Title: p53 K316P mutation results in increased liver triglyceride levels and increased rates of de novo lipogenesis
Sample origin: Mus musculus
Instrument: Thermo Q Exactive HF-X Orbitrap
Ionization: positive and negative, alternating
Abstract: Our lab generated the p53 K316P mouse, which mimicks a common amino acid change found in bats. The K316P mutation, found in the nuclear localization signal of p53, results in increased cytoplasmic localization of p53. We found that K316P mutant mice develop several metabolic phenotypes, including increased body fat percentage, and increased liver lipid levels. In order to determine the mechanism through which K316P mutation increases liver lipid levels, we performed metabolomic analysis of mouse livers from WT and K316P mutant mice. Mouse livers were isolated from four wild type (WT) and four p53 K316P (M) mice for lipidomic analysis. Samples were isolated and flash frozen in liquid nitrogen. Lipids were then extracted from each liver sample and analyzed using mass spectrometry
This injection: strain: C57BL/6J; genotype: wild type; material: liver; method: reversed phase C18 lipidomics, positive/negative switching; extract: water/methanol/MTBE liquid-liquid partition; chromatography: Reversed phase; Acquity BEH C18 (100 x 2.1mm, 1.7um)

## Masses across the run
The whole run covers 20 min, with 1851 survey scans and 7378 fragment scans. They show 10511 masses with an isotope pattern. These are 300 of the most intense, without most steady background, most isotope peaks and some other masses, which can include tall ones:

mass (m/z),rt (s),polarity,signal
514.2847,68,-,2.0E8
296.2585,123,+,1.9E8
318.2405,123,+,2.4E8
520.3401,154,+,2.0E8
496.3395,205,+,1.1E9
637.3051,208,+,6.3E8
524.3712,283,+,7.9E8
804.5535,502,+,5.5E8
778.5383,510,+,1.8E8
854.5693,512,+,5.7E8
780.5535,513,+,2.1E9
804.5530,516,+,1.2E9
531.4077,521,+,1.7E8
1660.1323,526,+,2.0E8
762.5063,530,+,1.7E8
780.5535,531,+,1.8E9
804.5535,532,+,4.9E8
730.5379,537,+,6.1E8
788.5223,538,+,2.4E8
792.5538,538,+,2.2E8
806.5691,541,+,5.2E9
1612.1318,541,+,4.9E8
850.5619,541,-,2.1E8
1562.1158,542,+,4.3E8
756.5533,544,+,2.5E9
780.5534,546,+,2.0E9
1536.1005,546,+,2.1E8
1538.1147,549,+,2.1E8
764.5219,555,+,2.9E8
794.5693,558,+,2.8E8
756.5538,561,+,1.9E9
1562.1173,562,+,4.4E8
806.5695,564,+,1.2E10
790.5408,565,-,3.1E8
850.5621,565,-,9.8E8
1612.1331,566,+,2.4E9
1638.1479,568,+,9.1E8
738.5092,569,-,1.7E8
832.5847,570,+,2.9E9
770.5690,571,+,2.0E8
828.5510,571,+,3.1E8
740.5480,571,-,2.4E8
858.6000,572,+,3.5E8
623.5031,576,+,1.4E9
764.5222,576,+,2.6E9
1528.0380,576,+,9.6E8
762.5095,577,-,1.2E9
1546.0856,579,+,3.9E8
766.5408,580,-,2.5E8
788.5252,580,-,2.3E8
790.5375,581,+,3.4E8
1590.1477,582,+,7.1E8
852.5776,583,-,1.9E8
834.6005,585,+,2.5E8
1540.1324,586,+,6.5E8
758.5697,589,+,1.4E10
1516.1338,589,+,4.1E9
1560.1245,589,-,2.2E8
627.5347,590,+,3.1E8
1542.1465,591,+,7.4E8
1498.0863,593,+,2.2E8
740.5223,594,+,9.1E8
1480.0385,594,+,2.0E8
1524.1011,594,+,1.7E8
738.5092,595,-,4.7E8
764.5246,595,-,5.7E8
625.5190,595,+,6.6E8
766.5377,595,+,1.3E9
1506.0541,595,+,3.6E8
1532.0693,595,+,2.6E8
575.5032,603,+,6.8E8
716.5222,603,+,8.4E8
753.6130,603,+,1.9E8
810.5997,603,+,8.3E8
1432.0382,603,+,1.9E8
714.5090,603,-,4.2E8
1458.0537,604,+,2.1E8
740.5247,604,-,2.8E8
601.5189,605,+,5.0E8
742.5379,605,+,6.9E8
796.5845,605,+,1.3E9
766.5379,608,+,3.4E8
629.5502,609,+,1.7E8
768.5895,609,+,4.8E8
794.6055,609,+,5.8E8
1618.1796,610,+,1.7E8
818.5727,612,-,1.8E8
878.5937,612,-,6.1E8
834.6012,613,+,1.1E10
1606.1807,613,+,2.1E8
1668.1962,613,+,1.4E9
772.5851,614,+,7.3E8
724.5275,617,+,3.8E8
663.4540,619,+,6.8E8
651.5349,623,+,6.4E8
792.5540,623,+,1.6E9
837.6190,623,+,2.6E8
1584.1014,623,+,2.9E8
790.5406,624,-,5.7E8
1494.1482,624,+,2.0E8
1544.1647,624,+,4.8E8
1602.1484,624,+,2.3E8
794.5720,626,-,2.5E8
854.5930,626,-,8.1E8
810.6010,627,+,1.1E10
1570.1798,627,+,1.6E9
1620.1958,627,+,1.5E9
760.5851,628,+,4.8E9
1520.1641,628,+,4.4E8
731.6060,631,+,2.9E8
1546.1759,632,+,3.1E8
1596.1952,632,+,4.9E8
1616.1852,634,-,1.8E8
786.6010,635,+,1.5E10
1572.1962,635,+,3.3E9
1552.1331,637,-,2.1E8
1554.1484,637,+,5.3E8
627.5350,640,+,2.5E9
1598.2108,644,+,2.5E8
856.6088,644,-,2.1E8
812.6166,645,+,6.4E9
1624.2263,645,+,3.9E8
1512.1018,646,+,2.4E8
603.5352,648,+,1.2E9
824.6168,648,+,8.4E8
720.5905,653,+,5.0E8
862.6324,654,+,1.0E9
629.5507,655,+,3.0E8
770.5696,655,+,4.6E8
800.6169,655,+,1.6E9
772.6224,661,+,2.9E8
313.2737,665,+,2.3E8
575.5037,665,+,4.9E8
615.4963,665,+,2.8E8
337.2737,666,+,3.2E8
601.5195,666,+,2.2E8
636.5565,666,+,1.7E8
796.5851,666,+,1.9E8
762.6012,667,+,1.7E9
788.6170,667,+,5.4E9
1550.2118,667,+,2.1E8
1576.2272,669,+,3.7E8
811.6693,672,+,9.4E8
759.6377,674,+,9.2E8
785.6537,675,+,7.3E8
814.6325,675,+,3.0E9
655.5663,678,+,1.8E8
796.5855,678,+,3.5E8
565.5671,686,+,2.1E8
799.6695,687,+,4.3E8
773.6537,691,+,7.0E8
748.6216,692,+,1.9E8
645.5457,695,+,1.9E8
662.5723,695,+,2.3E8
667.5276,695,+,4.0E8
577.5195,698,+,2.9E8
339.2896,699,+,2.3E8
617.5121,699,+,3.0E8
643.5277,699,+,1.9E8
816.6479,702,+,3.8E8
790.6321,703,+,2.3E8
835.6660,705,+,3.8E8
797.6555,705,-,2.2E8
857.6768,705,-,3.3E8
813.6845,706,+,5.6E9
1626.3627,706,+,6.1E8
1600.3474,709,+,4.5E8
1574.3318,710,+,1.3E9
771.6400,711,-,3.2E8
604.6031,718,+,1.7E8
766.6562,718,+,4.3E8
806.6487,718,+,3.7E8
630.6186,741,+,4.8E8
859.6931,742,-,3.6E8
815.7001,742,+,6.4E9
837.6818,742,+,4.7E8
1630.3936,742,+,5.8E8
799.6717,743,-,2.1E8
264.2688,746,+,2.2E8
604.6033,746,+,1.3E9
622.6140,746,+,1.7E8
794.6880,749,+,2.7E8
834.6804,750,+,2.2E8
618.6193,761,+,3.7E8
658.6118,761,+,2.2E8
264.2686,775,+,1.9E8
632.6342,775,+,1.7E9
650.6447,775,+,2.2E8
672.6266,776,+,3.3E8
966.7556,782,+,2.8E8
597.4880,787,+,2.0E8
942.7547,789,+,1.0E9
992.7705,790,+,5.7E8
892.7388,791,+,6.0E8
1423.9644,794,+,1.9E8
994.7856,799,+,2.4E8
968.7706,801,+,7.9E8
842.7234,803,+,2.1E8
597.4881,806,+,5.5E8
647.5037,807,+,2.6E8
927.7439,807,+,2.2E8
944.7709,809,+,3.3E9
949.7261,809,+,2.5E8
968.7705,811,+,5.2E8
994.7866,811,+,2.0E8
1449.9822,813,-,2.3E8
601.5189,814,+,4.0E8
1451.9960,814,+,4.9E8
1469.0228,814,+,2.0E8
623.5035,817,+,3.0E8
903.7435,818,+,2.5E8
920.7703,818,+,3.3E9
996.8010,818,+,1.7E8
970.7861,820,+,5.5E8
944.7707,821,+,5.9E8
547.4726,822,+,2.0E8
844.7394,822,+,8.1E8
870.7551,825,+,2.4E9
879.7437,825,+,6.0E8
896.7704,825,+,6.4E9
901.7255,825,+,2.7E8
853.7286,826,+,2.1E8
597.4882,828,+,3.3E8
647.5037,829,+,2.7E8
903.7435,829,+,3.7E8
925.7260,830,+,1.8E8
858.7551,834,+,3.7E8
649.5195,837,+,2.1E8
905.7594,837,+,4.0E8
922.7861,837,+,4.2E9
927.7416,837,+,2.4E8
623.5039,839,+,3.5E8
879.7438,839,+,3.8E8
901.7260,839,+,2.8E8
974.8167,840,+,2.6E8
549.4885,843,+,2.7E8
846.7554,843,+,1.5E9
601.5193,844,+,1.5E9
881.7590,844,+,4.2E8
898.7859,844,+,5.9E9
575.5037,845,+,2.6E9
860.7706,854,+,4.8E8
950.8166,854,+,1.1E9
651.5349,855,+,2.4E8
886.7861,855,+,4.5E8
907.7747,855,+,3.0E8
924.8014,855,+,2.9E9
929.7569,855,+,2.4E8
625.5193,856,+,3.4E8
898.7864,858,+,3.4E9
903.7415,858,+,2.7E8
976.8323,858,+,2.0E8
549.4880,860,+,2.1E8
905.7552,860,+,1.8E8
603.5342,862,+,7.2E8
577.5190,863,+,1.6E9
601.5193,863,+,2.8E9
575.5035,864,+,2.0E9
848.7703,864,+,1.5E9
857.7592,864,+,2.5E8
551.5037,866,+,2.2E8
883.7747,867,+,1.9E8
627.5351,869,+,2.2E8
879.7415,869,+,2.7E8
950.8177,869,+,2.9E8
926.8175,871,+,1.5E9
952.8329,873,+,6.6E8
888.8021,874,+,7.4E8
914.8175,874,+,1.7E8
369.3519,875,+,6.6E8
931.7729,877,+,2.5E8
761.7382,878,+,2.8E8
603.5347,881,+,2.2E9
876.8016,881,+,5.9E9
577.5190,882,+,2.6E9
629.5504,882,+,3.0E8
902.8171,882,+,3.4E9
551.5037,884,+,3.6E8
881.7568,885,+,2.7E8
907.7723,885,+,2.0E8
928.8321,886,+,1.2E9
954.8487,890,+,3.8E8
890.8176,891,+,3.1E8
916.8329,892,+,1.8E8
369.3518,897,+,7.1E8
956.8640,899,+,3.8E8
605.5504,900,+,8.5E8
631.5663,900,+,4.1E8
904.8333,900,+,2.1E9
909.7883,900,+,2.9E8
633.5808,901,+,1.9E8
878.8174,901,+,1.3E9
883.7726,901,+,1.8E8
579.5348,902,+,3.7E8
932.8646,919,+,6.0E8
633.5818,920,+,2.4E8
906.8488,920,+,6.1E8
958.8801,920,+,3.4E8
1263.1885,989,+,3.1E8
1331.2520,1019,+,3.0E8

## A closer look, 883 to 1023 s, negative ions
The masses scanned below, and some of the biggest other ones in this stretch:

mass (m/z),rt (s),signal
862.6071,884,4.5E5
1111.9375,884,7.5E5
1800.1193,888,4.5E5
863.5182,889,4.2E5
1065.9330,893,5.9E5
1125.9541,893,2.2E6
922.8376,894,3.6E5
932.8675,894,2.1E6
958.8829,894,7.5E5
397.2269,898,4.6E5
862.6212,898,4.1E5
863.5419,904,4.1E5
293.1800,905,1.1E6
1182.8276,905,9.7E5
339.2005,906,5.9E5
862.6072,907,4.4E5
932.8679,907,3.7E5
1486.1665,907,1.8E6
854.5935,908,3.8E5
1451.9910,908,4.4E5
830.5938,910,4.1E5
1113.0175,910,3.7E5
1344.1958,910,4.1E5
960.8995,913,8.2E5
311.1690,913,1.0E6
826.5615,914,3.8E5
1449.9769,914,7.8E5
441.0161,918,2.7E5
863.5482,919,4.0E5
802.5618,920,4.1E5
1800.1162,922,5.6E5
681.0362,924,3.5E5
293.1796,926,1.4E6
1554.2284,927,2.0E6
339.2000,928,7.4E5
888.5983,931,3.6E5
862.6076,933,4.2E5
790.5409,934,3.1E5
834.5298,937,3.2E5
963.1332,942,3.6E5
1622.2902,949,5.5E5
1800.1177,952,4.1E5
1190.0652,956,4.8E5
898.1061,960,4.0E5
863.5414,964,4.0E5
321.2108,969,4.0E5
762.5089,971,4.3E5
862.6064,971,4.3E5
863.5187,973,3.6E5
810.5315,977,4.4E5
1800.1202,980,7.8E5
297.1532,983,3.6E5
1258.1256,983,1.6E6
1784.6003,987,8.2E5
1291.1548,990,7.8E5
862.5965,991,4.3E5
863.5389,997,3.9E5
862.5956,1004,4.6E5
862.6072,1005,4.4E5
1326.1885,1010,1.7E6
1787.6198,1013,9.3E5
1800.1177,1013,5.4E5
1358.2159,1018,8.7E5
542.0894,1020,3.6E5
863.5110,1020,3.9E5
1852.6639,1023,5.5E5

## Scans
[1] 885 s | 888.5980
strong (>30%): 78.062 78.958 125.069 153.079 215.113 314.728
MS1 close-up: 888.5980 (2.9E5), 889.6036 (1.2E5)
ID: Tentative composition C47H87NO12P-.

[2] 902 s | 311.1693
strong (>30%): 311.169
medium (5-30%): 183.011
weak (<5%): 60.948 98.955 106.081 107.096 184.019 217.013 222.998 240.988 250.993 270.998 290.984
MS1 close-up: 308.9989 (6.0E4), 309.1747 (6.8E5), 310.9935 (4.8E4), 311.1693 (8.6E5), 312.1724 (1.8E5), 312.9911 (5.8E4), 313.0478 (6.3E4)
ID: Likely formula C17H28O3S ([M-H]-, ion C17H27O3S-).

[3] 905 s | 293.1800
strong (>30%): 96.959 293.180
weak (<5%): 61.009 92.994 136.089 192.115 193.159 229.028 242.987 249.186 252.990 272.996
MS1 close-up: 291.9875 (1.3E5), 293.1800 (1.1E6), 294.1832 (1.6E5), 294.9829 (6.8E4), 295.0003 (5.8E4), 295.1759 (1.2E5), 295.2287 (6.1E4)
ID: Likely formula C14H30O4S ([M-H]-, ion C14H29O4S-).

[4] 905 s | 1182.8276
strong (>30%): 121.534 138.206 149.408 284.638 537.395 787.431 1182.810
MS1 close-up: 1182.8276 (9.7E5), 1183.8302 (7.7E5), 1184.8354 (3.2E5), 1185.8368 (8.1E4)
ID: Tentative composition C62H108N11O11-. This ion alone may not settle the call. Much of the strong signal is not assigned to this ion.

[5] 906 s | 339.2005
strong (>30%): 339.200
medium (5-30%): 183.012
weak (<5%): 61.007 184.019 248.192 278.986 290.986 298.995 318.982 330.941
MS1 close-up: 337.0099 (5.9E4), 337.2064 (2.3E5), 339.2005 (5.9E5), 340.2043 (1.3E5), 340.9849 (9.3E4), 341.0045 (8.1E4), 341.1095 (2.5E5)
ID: Likely formula C19H32O3S ([M-H]-, ion C19H31O3S-).

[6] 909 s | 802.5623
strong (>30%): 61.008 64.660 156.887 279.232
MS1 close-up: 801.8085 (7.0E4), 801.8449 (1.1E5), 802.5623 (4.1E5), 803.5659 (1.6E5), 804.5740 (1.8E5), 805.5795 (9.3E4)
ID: Tentative composition C43H81NO10P-.

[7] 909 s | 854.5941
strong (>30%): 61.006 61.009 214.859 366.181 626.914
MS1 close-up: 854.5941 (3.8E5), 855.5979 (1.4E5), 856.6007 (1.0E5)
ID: Tentative composition C47H85NO10P-. This scan alone may not settle the call. Much of the strong signal is not assigned to this ion.

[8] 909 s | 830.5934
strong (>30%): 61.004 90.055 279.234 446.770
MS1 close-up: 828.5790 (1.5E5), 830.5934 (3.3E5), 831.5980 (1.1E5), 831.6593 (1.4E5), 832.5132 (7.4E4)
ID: Tentative composition C45H85NO10P-. Much of the strong signal is not assigned to this ion.

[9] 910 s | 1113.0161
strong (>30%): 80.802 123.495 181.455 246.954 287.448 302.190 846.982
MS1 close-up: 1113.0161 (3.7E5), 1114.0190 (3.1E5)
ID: Tentative composition C71H134NO7-. This scan alone may not settle the call. Much of the strong signal is not assigned to this ion.

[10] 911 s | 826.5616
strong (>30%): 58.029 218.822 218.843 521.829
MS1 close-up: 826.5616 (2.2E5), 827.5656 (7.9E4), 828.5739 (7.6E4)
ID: Tentative composition C45H81NO10P-. Much of the strong signal is not assigned to this ion.

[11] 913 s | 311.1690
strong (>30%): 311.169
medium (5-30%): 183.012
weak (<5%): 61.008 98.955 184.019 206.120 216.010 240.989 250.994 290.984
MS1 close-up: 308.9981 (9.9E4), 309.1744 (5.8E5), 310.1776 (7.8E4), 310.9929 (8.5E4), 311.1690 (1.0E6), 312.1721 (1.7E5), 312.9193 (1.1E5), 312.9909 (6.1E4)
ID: Composition C17H27O3S-; not identified further.

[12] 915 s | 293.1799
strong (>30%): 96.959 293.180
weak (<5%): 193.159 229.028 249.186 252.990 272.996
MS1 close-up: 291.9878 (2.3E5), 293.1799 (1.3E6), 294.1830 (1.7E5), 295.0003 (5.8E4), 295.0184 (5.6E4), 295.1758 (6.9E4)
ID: Likely formula C14H30O4S ([M-H]-, ion C14H29O4S-).

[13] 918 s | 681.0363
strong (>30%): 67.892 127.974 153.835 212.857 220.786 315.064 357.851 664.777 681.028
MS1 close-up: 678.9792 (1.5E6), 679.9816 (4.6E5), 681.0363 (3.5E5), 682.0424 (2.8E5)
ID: Reads as inorganic or metal-containing ion.

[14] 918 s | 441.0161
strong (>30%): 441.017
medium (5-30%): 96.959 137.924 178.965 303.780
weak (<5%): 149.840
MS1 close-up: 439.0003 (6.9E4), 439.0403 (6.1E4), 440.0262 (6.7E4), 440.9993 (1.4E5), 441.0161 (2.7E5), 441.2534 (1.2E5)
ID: Reads as inorganic or metal-containing ion.

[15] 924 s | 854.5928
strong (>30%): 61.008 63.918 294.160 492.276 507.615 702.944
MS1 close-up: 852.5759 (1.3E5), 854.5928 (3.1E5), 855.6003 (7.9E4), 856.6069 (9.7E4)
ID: Likely formula C45H82NO8P ([M+CH3COO]-, ion C47H85NO10P-).
Annotated peaks: m/z 492.276 C23H43NO8P-

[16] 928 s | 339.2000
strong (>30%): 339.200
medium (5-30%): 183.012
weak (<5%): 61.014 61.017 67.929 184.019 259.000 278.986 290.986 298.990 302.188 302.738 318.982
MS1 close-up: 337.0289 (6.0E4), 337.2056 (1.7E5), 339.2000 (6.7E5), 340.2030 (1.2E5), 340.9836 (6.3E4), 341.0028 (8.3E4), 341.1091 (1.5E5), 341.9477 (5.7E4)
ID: Likely formula C19H32O3S ([M-H]-, ion C19H31O3S-).

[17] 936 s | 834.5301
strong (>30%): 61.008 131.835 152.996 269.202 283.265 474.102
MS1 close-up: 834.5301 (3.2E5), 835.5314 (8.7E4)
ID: Tentative composition C46H77NO10P-. This scan alone may not settle the call.

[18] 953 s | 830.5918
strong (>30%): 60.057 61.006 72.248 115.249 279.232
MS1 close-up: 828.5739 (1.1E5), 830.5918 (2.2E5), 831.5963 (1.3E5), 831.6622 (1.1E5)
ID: Tentative composition C45H85NO10P-. Much of the strong signal is not assigned to this ion.

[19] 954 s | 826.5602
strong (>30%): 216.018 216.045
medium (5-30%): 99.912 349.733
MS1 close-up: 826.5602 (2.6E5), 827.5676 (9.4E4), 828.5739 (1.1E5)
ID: Likely formula C43H78NO8P ([M+CH3COO]-, ion C45H81NO10P-).

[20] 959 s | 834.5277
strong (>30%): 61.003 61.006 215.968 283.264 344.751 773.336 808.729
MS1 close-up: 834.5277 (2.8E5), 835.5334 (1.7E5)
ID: Tentative composition C46H77NO10P-. This scan alone may not settle the call. Much of the strong signal is not assigned to this ion.

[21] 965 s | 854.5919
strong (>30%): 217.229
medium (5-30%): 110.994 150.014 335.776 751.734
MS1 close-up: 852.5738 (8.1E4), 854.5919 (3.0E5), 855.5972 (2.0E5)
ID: Tentative composition C47H85NO10P-. Much of the strong signal is not assigned to this ion.

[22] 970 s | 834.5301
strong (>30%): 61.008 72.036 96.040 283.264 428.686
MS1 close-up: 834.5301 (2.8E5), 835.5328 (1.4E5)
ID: Tentative composition C46H77NO10P-.

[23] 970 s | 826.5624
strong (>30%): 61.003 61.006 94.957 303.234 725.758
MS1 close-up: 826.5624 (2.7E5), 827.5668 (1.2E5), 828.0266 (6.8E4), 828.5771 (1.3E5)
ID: Tentative composition C45H81NO10P-. Much of the strong signal is not assigned to this ion.

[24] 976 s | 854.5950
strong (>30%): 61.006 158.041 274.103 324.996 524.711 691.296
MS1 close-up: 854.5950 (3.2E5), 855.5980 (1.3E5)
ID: Tentative composition C47H85NO10P-. This scan alone may not settle the call. Much of the strong signal is not assigned to this ion.

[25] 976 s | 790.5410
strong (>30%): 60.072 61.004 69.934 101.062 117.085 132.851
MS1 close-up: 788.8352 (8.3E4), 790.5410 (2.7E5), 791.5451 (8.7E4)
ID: Tentative composition C45H77NO8P-. This ion alone may not settle the call. Much of the strong signal is not assigned to this ion.

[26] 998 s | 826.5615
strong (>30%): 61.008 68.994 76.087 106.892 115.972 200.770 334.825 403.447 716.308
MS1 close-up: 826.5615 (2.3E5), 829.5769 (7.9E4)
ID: Tentative composition C45H81NO10P-. Much of the strong signal is not assigned to this ion.

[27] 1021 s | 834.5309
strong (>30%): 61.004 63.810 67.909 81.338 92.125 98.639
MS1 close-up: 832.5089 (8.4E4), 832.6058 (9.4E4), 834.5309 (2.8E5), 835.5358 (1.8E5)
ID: Tentative composition C46H77NO10P-. This scan alone may not settle the call. Much of the strong signal is not assigned to this ion.

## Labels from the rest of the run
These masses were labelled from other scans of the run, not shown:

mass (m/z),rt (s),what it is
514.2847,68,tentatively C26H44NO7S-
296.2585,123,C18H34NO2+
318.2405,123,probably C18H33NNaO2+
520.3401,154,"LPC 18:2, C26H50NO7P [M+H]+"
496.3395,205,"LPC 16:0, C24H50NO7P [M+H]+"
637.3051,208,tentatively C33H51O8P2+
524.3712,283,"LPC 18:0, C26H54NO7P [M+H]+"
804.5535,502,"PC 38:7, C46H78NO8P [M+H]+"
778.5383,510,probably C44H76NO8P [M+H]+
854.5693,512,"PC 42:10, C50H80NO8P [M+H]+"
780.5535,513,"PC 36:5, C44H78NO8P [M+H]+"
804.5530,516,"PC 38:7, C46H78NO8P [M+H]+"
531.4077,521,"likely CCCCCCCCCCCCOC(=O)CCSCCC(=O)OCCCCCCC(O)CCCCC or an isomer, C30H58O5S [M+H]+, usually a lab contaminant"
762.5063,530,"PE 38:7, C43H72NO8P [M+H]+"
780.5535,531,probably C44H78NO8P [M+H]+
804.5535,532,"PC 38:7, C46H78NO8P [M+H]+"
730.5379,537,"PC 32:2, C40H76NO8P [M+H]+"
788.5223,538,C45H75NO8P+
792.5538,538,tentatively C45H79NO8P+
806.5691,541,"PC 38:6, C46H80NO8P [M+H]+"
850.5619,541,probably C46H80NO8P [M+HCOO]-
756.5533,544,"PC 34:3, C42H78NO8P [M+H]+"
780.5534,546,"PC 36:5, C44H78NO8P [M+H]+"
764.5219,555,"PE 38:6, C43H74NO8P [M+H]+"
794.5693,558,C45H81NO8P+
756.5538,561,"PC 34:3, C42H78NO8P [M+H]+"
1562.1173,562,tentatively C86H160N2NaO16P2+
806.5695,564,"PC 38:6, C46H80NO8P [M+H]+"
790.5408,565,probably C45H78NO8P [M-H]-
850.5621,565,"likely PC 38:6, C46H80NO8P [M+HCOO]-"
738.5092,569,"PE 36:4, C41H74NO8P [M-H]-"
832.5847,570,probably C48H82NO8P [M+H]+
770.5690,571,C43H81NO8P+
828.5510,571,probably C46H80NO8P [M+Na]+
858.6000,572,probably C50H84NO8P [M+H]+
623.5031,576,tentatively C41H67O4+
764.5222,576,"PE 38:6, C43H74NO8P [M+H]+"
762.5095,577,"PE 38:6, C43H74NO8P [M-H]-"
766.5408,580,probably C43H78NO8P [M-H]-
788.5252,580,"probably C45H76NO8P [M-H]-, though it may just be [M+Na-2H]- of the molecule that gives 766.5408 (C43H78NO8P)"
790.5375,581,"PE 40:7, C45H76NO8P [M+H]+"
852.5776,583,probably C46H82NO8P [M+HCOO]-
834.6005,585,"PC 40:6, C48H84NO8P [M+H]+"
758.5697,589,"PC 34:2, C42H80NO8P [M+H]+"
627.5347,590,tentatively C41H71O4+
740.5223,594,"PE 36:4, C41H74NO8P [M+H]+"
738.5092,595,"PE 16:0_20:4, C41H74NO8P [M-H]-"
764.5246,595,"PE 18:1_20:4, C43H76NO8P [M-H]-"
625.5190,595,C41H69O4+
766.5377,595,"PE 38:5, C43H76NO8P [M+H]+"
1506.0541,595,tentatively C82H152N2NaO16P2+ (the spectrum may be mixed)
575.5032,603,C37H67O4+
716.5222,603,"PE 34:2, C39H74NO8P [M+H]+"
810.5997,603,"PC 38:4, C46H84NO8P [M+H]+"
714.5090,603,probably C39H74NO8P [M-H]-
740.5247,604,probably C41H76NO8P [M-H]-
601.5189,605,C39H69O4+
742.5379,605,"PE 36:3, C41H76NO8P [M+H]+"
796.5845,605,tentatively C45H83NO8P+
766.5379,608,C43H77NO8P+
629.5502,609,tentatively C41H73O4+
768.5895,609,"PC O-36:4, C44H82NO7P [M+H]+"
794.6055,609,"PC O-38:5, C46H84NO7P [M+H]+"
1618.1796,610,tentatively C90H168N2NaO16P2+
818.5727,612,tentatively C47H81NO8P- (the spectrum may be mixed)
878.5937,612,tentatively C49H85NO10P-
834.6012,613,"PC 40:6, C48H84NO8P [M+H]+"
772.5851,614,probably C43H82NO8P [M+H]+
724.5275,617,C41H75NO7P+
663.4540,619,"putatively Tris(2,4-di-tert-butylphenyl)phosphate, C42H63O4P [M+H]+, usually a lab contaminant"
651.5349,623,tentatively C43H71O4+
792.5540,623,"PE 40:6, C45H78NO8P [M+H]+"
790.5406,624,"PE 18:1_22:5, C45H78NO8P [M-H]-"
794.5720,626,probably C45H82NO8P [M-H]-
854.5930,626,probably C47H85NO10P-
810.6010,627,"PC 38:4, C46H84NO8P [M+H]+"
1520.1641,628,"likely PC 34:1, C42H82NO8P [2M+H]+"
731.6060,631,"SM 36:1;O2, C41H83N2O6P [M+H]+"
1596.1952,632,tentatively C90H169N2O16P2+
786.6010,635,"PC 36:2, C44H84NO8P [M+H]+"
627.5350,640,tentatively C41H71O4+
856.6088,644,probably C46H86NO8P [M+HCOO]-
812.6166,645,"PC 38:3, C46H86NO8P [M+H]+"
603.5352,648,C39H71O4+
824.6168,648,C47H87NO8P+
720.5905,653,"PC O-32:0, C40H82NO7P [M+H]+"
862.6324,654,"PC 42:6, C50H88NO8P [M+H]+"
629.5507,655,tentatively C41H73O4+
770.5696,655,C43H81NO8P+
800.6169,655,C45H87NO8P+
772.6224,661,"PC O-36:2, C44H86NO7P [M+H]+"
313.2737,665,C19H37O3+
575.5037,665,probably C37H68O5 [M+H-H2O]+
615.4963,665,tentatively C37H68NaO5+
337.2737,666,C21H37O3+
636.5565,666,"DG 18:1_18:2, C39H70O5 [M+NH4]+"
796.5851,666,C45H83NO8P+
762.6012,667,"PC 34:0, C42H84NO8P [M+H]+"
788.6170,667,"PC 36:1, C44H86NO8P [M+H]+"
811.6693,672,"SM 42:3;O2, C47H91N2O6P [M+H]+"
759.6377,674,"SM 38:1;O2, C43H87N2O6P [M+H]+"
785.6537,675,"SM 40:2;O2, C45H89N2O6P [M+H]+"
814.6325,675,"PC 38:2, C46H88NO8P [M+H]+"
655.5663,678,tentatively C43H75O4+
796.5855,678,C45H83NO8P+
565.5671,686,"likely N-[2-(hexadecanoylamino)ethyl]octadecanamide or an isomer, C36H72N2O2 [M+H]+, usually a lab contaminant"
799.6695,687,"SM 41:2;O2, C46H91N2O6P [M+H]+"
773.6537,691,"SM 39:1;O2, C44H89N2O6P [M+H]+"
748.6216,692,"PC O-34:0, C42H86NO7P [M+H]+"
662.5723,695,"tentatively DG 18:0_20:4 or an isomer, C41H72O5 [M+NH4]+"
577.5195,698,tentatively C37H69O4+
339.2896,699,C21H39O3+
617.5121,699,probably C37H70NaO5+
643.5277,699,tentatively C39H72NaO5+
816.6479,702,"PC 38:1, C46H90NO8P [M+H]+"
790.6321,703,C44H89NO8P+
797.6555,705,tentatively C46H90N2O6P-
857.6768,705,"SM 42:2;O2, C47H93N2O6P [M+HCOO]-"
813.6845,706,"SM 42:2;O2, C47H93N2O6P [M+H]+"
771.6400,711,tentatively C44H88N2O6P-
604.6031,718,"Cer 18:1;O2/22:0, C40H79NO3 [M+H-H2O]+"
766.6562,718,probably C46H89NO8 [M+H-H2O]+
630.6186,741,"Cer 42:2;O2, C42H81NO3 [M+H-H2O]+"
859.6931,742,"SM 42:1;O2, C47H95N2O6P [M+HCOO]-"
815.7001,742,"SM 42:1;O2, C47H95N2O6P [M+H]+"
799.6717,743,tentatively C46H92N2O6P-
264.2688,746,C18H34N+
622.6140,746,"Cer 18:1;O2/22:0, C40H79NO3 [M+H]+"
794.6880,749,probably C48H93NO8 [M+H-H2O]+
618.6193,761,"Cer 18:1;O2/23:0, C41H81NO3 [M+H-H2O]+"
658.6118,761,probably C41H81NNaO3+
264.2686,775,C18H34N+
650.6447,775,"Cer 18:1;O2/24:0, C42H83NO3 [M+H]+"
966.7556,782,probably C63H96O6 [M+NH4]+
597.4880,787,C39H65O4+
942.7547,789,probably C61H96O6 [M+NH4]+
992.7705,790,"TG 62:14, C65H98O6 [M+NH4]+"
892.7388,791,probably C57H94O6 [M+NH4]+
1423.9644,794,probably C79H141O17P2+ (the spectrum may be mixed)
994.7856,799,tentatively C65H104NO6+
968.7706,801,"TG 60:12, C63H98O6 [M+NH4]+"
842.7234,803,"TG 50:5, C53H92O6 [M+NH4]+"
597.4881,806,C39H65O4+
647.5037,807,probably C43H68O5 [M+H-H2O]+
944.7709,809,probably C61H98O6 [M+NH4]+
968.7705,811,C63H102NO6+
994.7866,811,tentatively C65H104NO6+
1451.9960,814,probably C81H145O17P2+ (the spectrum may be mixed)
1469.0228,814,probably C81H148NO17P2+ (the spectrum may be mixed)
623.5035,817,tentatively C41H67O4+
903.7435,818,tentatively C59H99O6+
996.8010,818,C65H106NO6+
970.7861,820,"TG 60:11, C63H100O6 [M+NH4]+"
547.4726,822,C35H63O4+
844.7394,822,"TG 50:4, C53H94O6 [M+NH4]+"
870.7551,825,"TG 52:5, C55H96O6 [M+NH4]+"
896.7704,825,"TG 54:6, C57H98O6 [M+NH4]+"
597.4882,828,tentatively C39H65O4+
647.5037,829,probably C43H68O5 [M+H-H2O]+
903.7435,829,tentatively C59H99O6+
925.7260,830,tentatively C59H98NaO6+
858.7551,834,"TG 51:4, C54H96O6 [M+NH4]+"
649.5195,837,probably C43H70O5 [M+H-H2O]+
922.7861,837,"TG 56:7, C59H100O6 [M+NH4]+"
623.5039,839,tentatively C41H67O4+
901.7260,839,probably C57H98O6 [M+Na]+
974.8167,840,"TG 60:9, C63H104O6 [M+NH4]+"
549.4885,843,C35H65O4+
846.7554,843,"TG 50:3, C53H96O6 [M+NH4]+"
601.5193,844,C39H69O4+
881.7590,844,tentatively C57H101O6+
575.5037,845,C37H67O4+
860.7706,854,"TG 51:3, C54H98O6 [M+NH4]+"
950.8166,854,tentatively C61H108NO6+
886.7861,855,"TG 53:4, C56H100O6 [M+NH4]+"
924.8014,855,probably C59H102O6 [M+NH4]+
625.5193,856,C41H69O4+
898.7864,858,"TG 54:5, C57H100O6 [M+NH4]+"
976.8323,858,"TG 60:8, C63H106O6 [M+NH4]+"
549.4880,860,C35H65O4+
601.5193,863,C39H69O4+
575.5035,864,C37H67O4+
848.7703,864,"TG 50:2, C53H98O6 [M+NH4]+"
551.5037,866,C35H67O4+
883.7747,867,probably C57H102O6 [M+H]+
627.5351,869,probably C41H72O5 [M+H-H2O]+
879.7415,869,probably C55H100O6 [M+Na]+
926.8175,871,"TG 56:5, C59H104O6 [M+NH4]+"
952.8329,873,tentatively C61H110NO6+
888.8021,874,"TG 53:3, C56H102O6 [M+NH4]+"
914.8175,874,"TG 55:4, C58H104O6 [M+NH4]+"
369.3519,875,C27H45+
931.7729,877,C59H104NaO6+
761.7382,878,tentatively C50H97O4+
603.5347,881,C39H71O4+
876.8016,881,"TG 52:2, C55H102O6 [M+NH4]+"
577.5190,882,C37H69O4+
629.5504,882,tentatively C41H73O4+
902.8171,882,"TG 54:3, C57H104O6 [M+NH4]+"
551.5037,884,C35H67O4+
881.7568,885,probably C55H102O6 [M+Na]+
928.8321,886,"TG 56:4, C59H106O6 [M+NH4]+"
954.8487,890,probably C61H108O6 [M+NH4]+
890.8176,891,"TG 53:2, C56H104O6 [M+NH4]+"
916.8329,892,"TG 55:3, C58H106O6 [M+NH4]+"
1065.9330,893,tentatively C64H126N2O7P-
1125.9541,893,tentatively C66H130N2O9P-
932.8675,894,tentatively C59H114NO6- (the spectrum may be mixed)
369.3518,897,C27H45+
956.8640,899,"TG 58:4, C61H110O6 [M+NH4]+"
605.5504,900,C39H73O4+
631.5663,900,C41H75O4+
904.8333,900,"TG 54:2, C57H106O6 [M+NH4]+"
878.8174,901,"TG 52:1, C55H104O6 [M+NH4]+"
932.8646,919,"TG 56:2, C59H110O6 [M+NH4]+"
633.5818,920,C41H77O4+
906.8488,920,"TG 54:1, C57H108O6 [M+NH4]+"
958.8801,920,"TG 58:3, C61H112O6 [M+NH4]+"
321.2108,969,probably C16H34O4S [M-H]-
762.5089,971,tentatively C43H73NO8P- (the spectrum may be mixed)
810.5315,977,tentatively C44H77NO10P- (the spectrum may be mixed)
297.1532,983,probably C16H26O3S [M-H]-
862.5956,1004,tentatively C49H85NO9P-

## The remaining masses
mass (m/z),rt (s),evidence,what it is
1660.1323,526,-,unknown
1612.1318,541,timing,probably [2M+H]+ of the molecule that gives 806.5691 (PC 38:6)
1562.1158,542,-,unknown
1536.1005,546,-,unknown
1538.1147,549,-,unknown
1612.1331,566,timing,probably [2M+H]+ of the molecule that gives 806.5695 (PC 38:6)
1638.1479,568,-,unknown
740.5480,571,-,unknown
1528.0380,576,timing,probably [2M+H]+ of the molecule that gives 764.5222 (PE 38:6)
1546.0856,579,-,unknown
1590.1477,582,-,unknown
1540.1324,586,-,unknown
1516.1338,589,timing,probably [2M+H]+ of the molecule that gives 758.5697 (PC 34:2)
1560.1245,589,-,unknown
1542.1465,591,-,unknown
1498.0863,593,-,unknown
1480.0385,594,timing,probably [2M+H]+ of the molecule that gives 740.5223 (PE 36:4)
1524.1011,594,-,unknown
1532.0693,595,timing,probably [2M+H]+ of the molecule that gives 766.5377 (PE 38:5)
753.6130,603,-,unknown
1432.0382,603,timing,probably [2M+H]+ of the molecule that gives 716.5222 (PE 34:2)
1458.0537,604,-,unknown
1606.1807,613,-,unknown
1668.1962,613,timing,probably [2M+H]+ of the molecule that gives 834.6012 (PC 40:6)
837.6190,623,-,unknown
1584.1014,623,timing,probably [2M+H]+ of the molecule that gives 792.5540 (PE 40:6)
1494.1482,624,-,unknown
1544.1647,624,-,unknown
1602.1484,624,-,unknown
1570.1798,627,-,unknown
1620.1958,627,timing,probably [2M+H]+ of the molecule that gives 810.6010 (PC 38:4)
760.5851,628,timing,probably [M+H]+ of the molecule that gives 1520.1641 (likely PC 34:1)
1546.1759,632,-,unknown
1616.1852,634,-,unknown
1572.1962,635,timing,probably [2M+H]+ of the molecule that gives 786.6010 (PC 36:2)
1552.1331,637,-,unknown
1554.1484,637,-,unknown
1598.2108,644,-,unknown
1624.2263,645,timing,probably [2M+H]+ of the molecule that gives 812.6166 (PC 38:3)
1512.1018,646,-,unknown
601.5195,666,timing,probably [M+H-H2O]+ of the molecule that gives 636.5565 (DG 18:1_18:2)
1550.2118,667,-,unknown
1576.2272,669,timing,probably [2M+H]+ of the molecule that gives 788.6170 (PC 36:1)
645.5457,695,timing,probably [M+H]+ of the molecule that gives 662.5723 (tentatively DG 18:0_20:4 or an isomer)
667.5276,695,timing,probably [M+Na]+ of the molecule that gives 662.5723 (tentatively DG 18:0_20:4 or an isomer)
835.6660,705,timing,probably [M+Na]+ of the molecule that gives 813.6845 (SM 42:2;O2)
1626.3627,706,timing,probably [2M+H]+ of the molecule that gives 813.6845 (SM 42:2;O2)
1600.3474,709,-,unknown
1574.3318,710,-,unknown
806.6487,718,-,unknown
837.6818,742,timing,probably [M+Na]+ of the molecule that gives 815.7001 (SM 42:1;O2)
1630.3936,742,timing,probably [2M+H]+ of the molecule that gives 815.7001 (SM 42:1;O2)
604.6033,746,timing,probably [M+H-H2O]+ of the molecule that gives 622.6140 (Cer 18:1;O2/22:0)
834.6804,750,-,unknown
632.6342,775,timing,probably [M+H-H2O]+ of the molecule that gives 650.6447 (Cer 18:1;O2/24:0)
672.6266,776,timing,probably [M+Na]+ of the molecule that gives 650.6447 (Cer 18:1;O2/24:0)
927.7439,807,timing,probably [M+H]+ of the molecule that gives 944.7709 (C61H98O6)
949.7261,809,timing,probably [M+Na]+ of the molecule that gives 944.7709 (C61H98O6)
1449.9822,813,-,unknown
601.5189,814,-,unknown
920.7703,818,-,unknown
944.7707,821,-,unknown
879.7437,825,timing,probably [M+H]+ of the molecule that gives 896.7704 (TG 54:6)
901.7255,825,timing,probably [M+Na]+ of the molecule that gives 896.7704 (TG 54:6)
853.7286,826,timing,probably [M+H]+ of the molecule that gives 870.7551 (TG 52:5)
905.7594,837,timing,probably [M+H]+ of the molecule that gives 922.7861 (TG 56:7)
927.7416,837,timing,probably [M+Na]+ of the molecule that gives 922.7861 (TG 56:7)
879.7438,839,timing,probably [M+H]+ of the molecule that gives 901.7260 (C57H98O6)
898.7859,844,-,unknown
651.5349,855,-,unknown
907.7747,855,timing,probably [M+H]+ of the molecule that gives 924.8014 (C59H102O6)
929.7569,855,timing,probably [M+Na]+ of the molecule that gives 924.8014 (C59H102O6)
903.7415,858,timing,probably [M+Na]+ of the molecule that gives 898.7864 (TG 54:5)
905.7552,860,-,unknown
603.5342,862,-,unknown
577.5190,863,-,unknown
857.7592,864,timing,probably [M+H]+ of the molecule that gives 879.7415 (C55H100O6)
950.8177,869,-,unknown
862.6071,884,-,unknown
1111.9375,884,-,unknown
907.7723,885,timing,probably [M+Na]+ of the molecule that gives 902.8171 (TG 54:3)
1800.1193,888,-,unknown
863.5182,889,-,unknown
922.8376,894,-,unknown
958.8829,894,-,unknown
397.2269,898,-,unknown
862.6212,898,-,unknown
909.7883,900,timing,probably [M+Na]+ of the molecule that gives 904.8333 (TG 54:2)
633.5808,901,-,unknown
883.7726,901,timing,probably [M+Na]+ of the molecule that gives 878.8174 (TG 52:1)
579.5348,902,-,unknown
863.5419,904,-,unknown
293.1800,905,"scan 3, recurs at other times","probably C14H30O4S [M-H]- (perhaps background, or a peak's tail)"
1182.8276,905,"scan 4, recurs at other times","tentatively C62H108N11O11- (the spectrum may be mixed) (perhaps background, or a peak's tail)"
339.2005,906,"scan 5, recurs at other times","probably C19H32O3S [M-H]- (perhaps background, or a peak's tail)"
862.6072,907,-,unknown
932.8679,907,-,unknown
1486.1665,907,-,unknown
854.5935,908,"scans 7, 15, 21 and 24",probably C45H82NO8P [M+CH3COO]-
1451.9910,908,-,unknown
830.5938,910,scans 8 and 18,tentatively C45H85NO10P- (the spectrum may be mixed)
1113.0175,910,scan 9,tentatively C71H134NO7- (the spectrum may be mixed)
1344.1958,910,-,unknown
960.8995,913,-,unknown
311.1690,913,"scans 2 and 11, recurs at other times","probably C17H28O3S [M-H]- (perhaps background, or a peak's tail)"
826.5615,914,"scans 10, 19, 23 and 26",probably C43H78NO8P [M+CH3COO]-
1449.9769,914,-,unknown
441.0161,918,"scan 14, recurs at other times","probably an inorganic or metal-containing ion (perhaps background, or a peak's tail)"
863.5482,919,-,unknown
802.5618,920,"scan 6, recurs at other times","tentatively C43H81NO10P- (perhaps background, or a peak's tail)"
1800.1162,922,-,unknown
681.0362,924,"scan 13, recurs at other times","probably an inorganic or metal-containing ion (perhaps background, or a peak's tail)"
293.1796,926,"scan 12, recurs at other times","probably C14H30O4S [M-H]- (perhaps background, or a peak's tail)"
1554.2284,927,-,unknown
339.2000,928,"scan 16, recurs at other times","probably C19H32O3S [M-H]- (perhaps background, or a peak's tail)"
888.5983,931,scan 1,tentatively C47H87NO12P-
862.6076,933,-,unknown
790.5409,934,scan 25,tentatively C45H77NO8P- (the spectrum may be mixed)
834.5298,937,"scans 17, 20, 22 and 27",tentatively C46H77NO10P-
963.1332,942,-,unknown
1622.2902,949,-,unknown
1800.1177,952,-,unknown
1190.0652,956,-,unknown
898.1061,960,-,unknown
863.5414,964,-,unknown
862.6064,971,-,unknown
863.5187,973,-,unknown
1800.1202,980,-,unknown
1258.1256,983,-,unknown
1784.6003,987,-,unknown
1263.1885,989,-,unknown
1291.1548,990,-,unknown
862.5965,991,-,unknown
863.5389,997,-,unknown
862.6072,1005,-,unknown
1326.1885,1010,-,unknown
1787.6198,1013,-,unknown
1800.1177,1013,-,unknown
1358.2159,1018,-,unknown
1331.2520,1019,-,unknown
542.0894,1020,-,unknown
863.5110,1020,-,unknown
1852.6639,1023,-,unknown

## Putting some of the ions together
- At 541 s, 2 masses probably come from one molecule, PC 38:6 (C46H80NO8P): 806.5691 [M+H]+ and 1612.1318 [2M+H]+.
- At 564 s, 2 masses probably come from one molecule, PC 38:6 (C46H80NO8P): 806.5695 [M+H]+ and 1612.1331 [2M+H]+.
- At 576 s, 2 masses probably come from one molecule, PE 38:6 (C43H74NO8P): 764.5222 [M+H]+ and 1528.0380 [2M+H]+.
- At 589 s, 2 masses probably come from one molecule, PC 34:2 (C42H80NO8P): 758.5697 [M+H]+ and 1516.1338 [2M+H]+.
- At 594 s, 2 masses probably come from one molecule, PE 36:4 (C41H74NO8P): 740.5223 [M+H]+ and 1480.0385 [2M+H]+.
- At 595 s, 2 masses probably come from one molecule, PE 38:5 (C43H76NO8P): 766.5377 [M+H]+ and 1532.0693 [2M+H]+.
- At 603 s, 2 masses probably come from one molecule, PE 34:2 (C39H74NO8P): 716.5222 [M+H]+ and 1432.0382 [2M+H]+.
- At 613 s, 2 masses probably come from one molecule, PC 40:6 (C48H84NO8P): 834.6012 [M+H]+ and 1668.1962 [2M+H]+.
- At 623 s, 2 masses probably come from one molecule, PE 40:6 (C45H78NO8P): 792.5540 [M+H]+ and 1584.1014 [2M+H]+.
- At 627 s, 2 masses probably come from one molecule, PC 38:4 (C46H84NO8P): 810.6010 [M+H]+ and 1620.1958 [2M+H]+.
- At 628 s, 2 masses probably come from one molecule, likely PC 34:1 (C42H82NO8P): 1520.1641 [2M+H]+ and 760.5851 [M+H]+.
- At 635 s, 2 masses probably come from one molecule, PC 36:2 (C44H84NO8P): 786.6010 [M+H]+ and 1572.1962 [2M+H]+.
- At 645 s, 2 masses probably come from one molecule, PC 38:3 (C46H86NO8P): 812.6166 [M+H]+ and 1624.2263 [2M+H]+.
- At 666 s, 2 masses probably come from one molecule, DG 18:1_18:2 (C39H70O5): 636.5565 [M+NH4]+ and 601.5195 [M+H-H2O]+.
- At 667 s, 2 masses probably come from one molecule, PC 36:1 (C44H86NO8P): 788.6170 [M+H]+ and 1576.2272 [2M+H]+.
- At 695 s, 3 masses probably come from one molecule, tentatively DG 18:0_20:4 or an isomer (C41H72O5): 662.5723 [M+NH4]+, 645.5457 [M+H]+ and 667.5276 [M+Na]+.
- At 706 s, 3 masses probably come from one molecule, SM 42:2;O2 (C47H93N2O6P): 813.6845 [M+H]+, 835.6660 [M+Na]+ and 1626.3627 [2M+H]+.
- At 742 s, 3 masses probably come from one molecule, SM 42:1;O2 (C47H95N2O6P): 815.7001 [M+H]+, 837.6818 [M+Na]+ and 1630.3936 [2M+H]+.
- At 746 s, 2 masses probably come from one molecule, Cer 18:1;O2/22:0 (C40H79NO3): 622.6140 [M+H]+ and 604.6033 [M+H-H2O]+.
- At 775 s, 3 masses probably come from one molecule, Cer 18:1;O2/24:0 (C42H83NO3): 650.6447 [M+H]+, 672.6266 [M+Na]+ and 632.6342 [M+H-H2O]+.
- At 809 s, 3 masses probably come from one molecule, C61H98O6: 944.7709 [M+NH4]+, 927.7439 [M+H]+ and 949.7261 [M+Na]+.
- At 825 s, 3 masses probably come from one molecule, TG 54:6 (C57H98O6): 896.7704 [M+NH4]+, 879.7437 [M+H]+ and 901.7255 [M+Na]+.
- At 825 s, 2 masses probably come from one molecule, TG 52:5 (C55H96O6): 870.7551 [M+NH4]+ and 853.7286 [M+H]+.
- At 837 s, 3 masses probably come from one molecule, TG 56:7 (C59H100O6): 922.7861 [M+NH4]+, 905.7594 [M+H]+ and 927.7416 [M+Na]+.
- At 839 s, 2 masses probably come from one molecule, C57H98O6: 901.7260 [M+Na]+ and 879.7438 [M+H]+.
- At 855 s, 3 masses probably come from one molecule, C59H102O6: 924.8014 [M+NH4]+, 907.7747 [M+H]+ and 929.7569 [M+Na]+.
- At 858 s, 2 masses probably come from one molecule, TG 54:5 (C57H100O6): 898.7864 [M+NH4]+ and 903.7415 [M+Na]+.
- At 869 s, 2 masses probably come from one molecule, C55H100O6: 879.7415 [M+Na]+ and 857.7592 [M+H]+.
- At 882 s, 2 masses probably come from one molecule, TG 54:3 (C57H104O6): 902.8171 [M+NH4]+ and 907.7723 [M+Na]+.
- At 900 s, 2 masses probably come from one molecule, TG 54:2 (C57H106O6): 904.8333 [M+NH4]+ and 909.7883 [M+Na]+.
- At 901 s, 2 masses probably come from one molecule, TG 52:1 (C55H104O6): 878.8174 [M+NH4]+ and 883.7726 [M+Na]+.